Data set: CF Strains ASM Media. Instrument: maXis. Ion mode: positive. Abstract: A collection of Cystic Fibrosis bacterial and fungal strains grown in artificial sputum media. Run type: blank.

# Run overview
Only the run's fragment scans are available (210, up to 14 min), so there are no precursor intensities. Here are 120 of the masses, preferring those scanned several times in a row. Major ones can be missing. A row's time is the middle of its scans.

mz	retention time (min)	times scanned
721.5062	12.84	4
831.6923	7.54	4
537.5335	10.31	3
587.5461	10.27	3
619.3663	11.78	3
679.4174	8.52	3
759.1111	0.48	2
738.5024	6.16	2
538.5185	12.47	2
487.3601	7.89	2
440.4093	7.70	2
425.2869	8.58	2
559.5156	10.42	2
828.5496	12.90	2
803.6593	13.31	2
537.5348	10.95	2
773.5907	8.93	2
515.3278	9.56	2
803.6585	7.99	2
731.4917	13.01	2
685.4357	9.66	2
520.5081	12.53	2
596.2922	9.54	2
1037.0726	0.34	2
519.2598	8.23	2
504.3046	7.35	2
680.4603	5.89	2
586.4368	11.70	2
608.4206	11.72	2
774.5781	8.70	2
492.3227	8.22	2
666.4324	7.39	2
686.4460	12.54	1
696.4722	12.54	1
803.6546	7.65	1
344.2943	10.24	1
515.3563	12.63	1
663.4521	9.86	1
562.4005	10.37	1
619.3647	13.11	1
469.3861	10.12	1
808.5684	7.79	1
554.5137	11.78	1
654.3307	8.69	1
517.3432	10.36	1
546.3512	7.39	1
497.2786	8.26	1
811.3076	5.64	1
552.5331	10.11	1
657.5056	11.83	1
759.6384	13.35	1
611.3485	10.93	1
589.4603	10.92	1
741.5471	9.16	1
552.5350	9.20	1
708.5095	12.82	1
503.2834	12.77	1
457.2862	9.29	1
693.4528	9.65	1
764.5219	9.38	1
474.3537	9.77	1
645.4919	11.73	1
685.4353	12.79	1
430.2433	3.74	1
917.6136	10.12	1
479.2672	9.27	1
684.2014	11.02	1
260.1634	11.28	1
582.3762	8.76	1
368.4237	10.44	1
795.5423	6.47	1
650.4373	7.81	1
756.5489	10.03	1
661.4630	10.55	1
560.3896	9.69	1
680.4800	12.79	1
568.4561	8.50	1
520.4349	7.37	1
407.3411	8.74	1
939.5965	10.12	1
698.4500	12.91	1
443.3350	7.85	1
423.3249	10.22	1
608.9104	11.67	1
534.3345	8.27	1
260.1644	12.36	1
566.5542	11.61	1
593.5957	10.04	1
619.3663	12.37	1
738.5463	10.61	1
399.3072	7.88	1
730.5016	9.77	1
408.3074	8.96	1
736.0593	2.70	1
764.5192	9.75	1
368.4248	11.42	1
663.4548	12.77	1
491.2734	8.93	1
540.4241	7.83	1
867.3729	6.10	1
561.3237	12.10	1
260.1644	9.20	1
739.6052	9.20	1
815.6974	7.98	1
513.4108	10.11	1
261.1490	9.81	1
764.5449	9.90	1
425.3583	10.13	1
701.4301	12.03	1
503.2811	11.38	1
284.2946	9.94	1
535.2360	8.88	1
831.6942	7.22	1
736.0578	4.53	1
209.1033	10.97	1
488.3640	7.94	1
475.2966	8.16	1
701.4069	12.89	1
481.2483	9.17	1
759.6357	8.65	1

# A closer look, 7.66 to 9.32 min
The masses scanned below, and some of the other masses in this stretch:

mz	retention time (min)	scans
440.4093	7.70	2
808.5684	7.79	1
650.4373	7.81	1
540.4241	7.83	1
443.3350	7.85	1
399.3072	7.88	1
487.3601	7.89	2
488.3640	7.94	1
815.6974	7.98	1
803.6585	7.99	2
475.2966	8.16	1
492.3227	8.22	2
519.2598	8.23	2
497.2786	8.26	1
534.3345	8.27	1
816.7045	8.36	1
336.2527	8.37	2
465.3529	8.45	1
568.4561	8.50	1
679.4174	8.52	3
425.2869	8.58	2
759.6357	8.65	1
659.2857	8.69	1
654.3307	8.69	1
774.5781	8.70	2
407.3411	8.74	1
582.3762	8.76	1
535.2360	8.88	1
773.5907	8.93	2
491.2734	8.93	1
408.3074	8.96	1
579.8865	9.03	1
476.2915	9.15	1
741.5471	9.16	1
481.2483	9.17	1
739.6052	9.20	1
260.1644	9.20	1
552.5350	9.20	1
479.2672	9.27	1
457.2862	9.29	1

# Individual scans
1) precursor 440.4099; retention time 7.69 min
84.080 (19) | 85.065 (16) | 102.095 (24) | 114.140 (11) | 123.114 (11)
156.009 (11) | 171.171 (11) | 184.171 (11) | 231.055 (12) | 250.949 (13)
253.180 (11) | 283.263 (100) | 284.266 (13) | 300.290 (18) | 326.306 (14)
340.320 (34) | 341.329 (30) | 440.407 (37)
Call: Ion formula probably C27H54NO3+. (p = 0.72).
Assigned peaks:
- 84.080 C5H10N+
- 85.065 C5H9O+
- 184.171 C11H22NO+
- 283.263 C18H35O2+
- 300.290 C18H38NO2+
- 326.306 C20H40NO2+
- 340.320 C21H42NO2+
- 440.407 C27H54NO3+ precursor

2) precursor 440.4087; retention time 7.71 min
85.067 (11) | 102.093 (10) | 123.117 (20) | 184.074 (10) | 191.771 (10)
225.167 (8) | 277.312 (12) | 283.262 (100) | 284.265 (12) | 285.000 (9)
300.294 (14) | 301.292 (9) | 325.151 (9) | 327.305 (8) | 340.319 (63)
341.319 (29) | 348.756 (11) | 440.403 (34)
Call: Ion formula probably C27H54NO3+. (p = 0.63).
Assigned peaks:
- 123.117 C9H15+
- 283.262 C18H35O2+
- 327.305 C24H39+
- 340.319 C21H42NO2+

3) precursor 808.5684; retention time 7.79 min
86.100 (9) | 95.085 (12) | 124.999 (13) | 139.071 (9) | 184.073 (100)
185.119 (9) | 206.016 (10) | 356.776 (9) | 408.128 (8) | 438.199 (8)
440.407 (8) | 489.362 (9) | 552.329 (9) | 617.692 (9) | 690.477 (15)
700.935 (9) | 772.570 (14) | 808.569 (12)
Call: C42H83NO11P+; most likely C42H82NO11P as [M+H]+. No structure assigned. (p = 0.77). Likely class: Glycerophospholipids.
Possible structures (probability):
- CCCCCCCCCCCCCCCC(=O)OCC(COP(=O)([O-])OCC[N+](C)(C)C)OC(=O)CCCCCCCC1OOC(CCCCCCCC)O1 as [M+H]+: 38%
- CCCCCCCCCCCCCCCC(=O)OCC(COP(=O)(O)OCC[N+](C)(C)C)OC(=O)CCCCCCCC1OOOC1CCCCCCCC as [M]+: 10%
- other: 52%
Assigned peaks:
- 95.085 C7H11+
- 124.999 C2H6O4P+
- 184.073 C5H15NO4P+
- 185.119 C10H17O3+
- 440.407 C27H54NO3+
- 552.329 C26H51NO9P+
- 808.569 C42H83NO11P+ precursor

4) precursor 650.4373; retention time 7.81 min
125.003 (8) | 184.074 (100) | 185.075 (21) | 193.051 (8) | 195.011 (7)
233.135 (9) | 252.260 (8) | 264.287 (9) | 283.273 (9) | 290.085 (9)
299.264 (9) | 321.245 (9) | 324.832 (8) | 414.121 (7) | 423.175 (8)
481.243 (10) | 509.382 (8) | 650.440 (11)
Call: Tentatively the lipid PC 25:1;O (C33H64NO9P, [M+H]+). (p = 0.61).
Assigned peaks:
- 184.074 C5H15NO4P+
- 193.051 C10H9O4+
- 423.175 C18H32O9P+
- 509.382 C30H53O6+
- 650.440 C33H65NO9P+ precursor

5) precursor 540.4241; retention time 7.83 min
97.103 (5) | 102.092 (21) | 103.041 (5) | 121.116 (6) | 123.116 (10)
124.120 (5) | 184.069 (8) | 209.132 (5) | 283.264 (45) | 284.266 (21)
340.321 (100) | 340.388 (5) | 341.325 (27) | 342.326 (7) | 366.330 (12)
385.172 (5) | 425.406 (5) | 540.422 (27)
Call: C31H58NO6+; most likely C31H57NO6 as [M+H]+. No structure assigned. (p = 0.77). Likely class: Fatty Acyls.
Possible structures for C31H57NO6 [M+H]+ (probability):
- CCCCCCCCCCCCCCCC(=O)OCCN1C(C)(C)CC(OC(=O)CCC(=O)O)CC1(C)C (in silico): 23%
- other: 77%
Assigned peaks:
- 102.092 C5H12NO+
- 123.116 C9H15+
- 209.132 C16H17+
- 283.264 C18H35O2+
- 340.321 C21H42NO2+
- 540.422 C31H58NO6+ precursor

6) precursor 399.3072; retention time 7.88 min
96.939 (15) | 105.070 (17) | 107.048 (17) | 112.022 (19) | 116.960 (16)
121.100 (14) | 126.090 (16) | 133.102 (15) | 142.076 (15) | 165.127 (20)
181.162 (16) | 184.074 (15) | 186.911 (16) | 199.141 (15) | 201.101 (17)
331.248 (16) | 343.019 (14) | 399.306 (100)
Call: Small ions: 133.102 C10H13+, 105.070 C8H9+. No confident formula. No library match.

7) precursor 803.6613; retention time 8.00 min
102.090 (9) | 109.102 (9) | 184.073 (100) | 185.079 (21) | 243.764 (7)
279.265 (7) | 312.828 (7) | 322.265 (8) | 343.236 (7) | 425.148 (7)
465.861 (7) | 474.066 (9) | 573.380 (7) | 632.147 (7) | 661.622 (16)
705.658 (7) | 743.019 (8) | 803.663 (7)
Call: Tentatively the lipid SM 40:1;O3 (C45H91N2O7P, [M+H]+). (p = 0.58).
Assigned peaks:
- 102.090 C5H12NO+
- 109.102 C8H13+
- 184.073 C5H15NO4P+
- 803.663 C45H92N2O7P+ precursor

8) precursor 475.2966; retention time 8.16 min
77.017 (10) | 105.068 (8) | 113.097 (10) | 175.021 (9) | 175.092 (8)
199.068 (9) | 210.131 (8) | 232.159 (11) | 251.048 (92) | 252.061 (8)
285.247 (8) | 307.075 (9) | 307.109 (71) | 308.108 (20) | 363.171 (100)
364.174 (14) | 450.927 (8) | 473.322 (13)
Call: Ion formula probably C28H44O4P+. (p = 0.58). Likely class: Organic phosphoric acids and derivatives.
Possible structures for C28H43O4P [M+H]+ (probability):
- CC(C)(C)CC(C)(C)c1ccc(OP(=O)(O)Oc2ccc(C(C)(C)CC(C)(C)C)cc2)cc1: 20%
- bis(2,4-ditert-butylphenyl) hydrogen phosphate, CC(C)(C)c1ccc(OP(=O)(O)Oc2ccc(C(C)(C)C)cc2C(C)(C)C)c(C(C)(C)C)c1: 6%
- bis(4-tert-butylphenyl) 2-ethylhexyl phosphate, CCCCC(CC)COP(=O)(Oc1ccc(C(C)(C)C)cc1)Oc1ccc(C(C)(C)C)cc1: 4%
- other: 70%
Assigned peaks:
- 113.097 C7H13O+
- 307.109 C16H20O4P+
- 363.171 C20H28O4P+

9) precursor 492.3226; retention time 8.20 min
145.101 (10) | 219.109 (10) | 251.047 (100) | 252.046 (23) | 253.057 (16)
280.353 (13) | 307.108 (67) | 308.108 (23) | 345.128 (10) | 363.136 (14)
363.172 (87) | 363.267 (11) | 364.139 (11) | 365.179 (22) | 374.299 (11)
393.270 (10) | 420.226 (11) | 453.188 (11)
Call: Ion formula probably C30H42N3O3+. A better scan would help confirm this. (p = 0.76).
Assigned peaks:
- 145.101 C11H13+
- 307.108 C18H15N2O3+
- 363.172 C22H23N2O3+
- 420.226 C25H30N3O3+ (C5H12 lost)

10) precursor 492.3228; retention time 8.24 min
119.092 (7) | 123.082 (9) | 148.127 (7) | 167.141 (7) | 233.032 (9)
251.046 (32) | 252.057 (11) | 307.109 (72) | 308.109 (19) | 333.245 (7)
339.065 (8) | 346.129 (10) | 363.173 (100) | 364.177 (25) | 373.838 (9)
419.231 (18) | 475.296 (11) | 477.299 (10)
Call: Ion formula probably C30H42N3O3+. A better scan would help confirm this. (p = 0.75).
Assigned peaks:
- 123.082 C8H11O+
- 307.109 C18H15N2O3+
- 363.173 C22H23N2O3+
- 419.231 C26H31N2O3+ (C4H11N lost)
- 475.296 C30H39N2O3+ (NH3 lost)

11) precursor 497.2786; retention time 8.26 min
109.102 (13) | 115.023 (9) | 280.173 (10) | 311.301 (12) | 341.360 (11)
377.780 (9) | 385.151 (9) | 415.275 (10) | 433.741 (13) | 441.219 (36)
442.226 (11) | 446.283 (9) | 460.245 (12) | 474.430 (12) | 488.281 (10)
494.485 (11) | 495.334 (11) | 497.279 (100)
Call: Ion formula probably C28H43NaO4P+. Another ion of the same compound would help confirm this.

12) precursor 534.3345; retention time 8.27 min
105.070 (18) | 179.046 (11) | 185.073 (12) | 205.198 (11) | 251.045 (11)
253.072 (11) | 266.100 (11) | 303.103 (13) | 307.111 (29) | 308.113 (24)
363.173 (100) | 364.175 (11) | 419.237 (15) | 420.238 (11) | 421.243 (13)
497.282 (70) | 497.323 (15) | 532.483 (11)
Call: C30H49NO5P+; most likely C30H45O5P as [M+NH4]+. No structure assigned. A better scan would help confirm this. (p = 0.87).
Possible structures for C30H45O5P [M+NH4]+ (probability):
- CC(=O)OP(=O)(Oc1ccc(C(C)(C)C)cc1C(C)(C)C)Oc1ccc(C(C)(C)C)cc1C(C)(C)C (in silico): 18%
- other: 82%
Assigned peaks:
- 105.070 C8H9+
- 179.046 C6H12O4P+
- 251.045 C12H12O4P+
- 307.111 C16H20O4P+
- 363.173 C20H28O4P+

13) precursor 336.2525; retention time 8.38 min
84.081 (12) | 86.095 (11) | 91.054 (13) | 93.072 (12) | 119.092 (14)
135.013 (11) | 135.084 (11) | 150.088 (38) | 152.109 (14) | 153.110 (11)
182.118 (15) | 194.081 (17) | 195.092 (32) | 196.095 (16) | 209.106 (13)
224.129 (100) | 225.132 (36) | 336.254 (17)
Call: Composition C20H34NO3+; not identified further. Much of the strong signal is not assigned to this ion.

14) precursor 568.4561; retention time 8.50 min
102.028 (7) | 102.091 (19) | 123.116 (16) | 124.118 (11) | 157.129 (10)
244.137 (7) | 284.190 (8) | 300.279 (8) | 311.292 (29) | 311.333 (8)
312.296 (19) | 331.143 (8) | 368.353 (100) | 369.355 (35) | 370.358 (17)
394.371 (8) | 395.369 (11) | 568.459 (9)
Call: C33H62NO6+; most likely C33H61NO6 as [M+H]+. No structure assigned. A better scan would help confirm this. (p = 0.82).
Possible structures for C33H61NO6 [M+H]+ (probability):
- CCCCCCCCCCCCCCCCCC(=O)OCCN1C(C)(C)CC(OC(=O)CCC(=O)O)CC1(C)C (in silico): 18%
- other: 82%
Assigned peaks:
- 102.091 C5H12NO+
- 123.116 C9H15+
- 311.292 C20H39O2+
- 311.333 C21H43O+
- 368.353 C23H46NO2+
- 394.371 C25H48NO2+
- 568.459 C33H62NO6+ precursor

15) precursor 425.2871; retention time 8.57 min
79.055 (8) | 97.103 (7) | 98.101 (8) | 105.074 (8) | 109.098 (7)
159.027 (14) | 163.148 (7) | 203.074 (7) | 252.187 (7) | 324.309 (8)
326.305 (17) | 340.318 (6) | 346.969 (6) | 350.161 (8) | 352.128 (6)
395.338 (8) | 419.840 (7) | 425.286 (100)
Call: Ion formula probably C22H42NaO6+. Another ion of the same compound would help confirm this.

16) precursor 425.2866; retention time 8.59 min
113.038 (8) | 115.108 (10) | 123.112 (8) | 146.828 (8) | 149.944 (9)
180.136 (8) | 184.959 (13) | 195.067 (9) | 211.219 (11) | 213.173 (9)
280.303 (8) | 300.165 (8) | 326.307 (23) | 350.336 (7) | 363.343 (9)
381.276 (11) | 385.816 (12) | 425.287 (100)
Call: Ion formula probably C22H42NaO6+. Another ion of the same compound would help confirm this.

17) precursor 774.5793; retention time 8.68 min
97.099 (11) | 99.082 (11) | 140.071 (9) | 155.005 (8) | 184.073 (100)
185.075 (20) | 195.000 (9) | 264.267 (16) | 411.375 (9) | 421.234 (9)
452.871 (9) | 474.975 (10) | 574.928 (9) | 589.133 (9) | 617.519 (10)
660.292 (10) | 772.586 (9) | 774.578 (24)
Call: Tentatively the lipid PC O-38:6 (C46H82NO7P, [M+H-H2O]+). (p = 0.58).
Assigned peaks:
- 140.071 C7H10NO2+
- 184.073 C5H15NO4P+
- 264.267 C18H34N+
- 774.578 C46H81NO6P+ precursor

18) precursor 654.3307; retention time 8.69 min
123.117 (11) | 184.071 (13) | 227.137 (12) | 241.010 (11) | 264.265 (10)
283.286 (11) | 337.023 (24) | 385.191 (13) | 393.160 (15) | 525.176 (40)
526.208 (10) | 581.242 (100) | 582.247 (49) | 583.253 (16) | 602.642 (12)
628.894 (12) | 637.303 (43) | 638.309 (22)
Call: Ion formula probably C33H54NO8P2+. The call may need more than this one scan. (p = 0.63).
Possible structures for C33H50O8P2 [M+NH4]+ (probability):
- CC(C)(C)c1ccc(OP2(=O)OCC3(CO2)COP(=O)(Oc2ccc(C(C)(C)C)cc2C(C)(C)C)OC3)c(C(C)(C)C)c1: 30%
- other: 70%
Assigned peaks:
- 123.117 C9H15+
- 393.160 C17H31O6P2+
- 526.208 C25H38NO7P2+
- 581.242 C29H43O8P2+ (C4H11N lost)
- 637.303 C33H51O8P2+ (NH3 lost)

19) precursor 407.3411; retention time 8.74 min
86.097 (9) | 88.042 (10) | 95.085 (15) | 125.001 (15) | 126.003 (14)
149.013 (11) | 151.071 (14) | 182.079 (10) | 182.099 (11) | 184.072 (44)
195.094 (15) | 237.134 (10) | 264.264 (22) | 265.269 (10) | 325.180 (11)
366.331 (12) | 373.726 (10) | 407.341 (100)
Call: Small ions: 86.097 C5H12N+. No confident formula. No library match.

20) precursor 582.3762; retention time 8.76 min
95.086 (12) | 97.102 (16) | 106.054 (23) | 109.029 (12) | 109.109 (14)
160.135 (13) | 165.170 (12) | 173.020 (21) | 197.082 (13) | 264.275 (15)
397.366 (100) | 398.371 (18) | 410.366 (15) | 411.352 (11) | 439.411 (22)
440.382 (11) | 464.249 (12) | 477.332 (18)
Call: Ion formula probably C28H57NO9P+. (p = 0.83). Likely class: Glycerophospholipids.
Assigned peaks:
- 95.086 C7H11+
- 97.102 C7H13+
- 109.029 C6H5O2+
- 173.020 C3H10O6P+
- 197.082 C10H13O4+
- 397.366 C25H49O3+
- 477.332 C25H50O6P+

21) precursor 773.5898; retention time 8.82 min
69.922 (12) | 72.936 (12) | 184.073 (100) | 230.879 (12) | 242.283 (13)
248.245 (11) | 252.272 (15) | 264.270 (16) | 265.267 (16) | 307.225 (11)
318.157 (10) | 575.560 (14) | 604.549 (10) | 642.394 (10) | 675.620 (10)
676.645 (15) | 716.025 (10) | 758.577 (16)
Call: No confident formula. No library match.

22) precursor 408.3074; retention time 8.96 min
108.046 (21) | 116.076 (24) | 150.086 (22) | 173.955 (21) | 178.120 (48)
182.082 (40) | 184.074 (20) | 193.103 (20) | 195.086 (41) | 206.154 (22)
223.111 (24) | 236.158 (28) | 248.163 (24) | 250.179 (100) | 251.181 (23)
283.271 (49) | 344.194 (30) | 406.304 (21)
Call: Ion formula probably C24H42NO4+. A better scan would help confirm this.

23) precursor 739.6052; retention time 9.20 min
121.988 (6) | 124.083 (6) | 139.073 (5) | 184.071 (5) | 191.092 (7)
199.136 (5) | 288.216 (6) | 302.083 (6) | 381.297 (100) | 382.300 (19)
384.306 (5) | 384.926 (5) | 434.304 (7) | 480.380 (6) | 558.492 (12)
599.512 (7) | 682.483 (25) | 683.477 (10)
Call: Composition C42H84NaO8+; not identified further. A better scan would help confirm this. (p = 0.92).
Assigned peaks:
- 139.073 C6H12NaO2+
- 191.092 C8H15O5+

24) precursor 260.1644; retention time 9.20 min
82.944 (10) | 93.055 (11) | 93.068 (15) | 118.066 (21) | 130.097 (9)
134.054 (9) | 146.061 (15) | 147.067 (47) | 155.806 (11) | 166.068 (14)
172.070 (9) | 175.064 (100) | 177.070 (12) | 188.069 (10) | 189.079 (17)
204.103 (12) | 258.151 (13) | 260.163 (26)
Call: Likely 2-heptyl-3-hydroxy-4(1H)-Quinolone, CCCCCCCc1nc2ccccc2c(O)c1O (C16H21NO2, [M+H]+). (p = 0.72). Likely class: Quinolines and derivatives.
Possible structures for C16H21NO2 [M+H]+ (probability):
- 2-heptyl-3-hydroxy-4(1H)-Quinolone, CCCCCCCc1nc2ccccc2c(O)c1O: 72%
- other: 28%
Assigned peaks:
- 118.066 C8H8N+
- 146.061 C9H8NO+
- 204.103 C12H14NO2+ from *CCCc1nc2ccccc2c(O)c1O
- 260.163 C16H22NO2+ precursor

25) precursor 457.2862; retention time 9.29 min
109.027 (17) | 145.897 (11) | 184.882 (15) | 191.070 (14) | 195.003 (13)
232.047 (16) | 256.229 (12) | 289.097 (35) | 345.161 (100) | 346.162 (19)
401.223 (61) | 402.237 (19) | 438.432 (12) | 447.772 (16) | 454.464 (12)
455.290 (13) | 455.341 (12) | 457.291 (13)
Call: Neutral losses: C4H8 to 401.223. No confident formula. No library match.

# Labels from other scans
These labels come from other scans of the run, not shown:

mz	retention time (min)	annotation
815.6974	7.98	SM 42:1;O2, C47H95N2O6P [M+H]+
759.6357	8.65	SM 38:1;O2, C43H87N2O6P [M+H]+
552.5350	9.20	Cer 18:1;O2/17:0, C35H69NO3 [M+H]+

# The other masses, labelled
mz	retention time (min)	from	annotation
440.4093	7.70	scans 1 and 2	tentatively C27H54NO3+
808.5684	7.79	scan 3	probably C42H82NO11P [M+H]+
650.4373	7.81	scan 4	tentatively PC 25:1;O, C33H64NO9P [M+H]+
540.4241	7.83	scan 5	probably C31H57NO6 [M+H]+
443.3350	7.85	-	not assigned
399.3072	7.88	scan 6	not assigned
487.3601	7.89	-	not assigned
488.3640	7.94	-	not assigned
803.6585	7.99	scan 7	tentatively SM 40:1;O3, C45H91N2O7P [M+H]+
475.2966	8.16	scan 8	tentatively C28H44O4P+
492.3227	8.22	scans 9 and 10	tentatively C30H42N3O3+
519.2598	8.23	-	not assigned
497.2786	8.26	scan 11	tentatively C28H43NaO4P+
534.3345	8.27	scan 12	probably C30H45O5P [M+NH4]+
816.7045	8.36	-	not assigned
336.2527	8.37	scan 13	probably C20H34NO3+ (the spectrum may be mixed)
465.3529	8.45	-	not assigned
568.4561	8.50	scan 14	probably C33H61NO6 [M+H]+
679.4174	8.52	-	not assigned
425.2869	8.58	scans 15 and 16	tentatively C22H42NaO6+
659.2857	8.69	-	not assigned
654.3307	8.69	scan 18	tentatively C33H54NO8P2+
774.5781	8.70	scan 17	tentatively PC O-38:6, C46H82NO7P [M+H-H2O]+
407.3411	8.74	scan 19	not assigned
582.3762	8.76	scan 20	tentatively C28H57NO9P+
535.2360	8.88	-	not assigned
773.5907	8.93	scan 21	not assigned
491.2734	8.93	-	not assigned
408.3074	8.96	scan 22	tentatively C24H42NO4+
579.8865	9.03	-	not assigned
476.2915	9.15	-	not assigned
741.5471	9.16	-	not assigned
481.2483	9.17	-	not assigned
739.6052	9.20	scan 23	probably C42H84NaO8+
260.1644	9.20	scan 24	likely 2-heptyl-3-hydroxy-4(1H)-Quinolone, C16H21NO2 [M+H]+
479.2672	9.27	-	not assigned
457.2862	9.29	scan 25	not assigned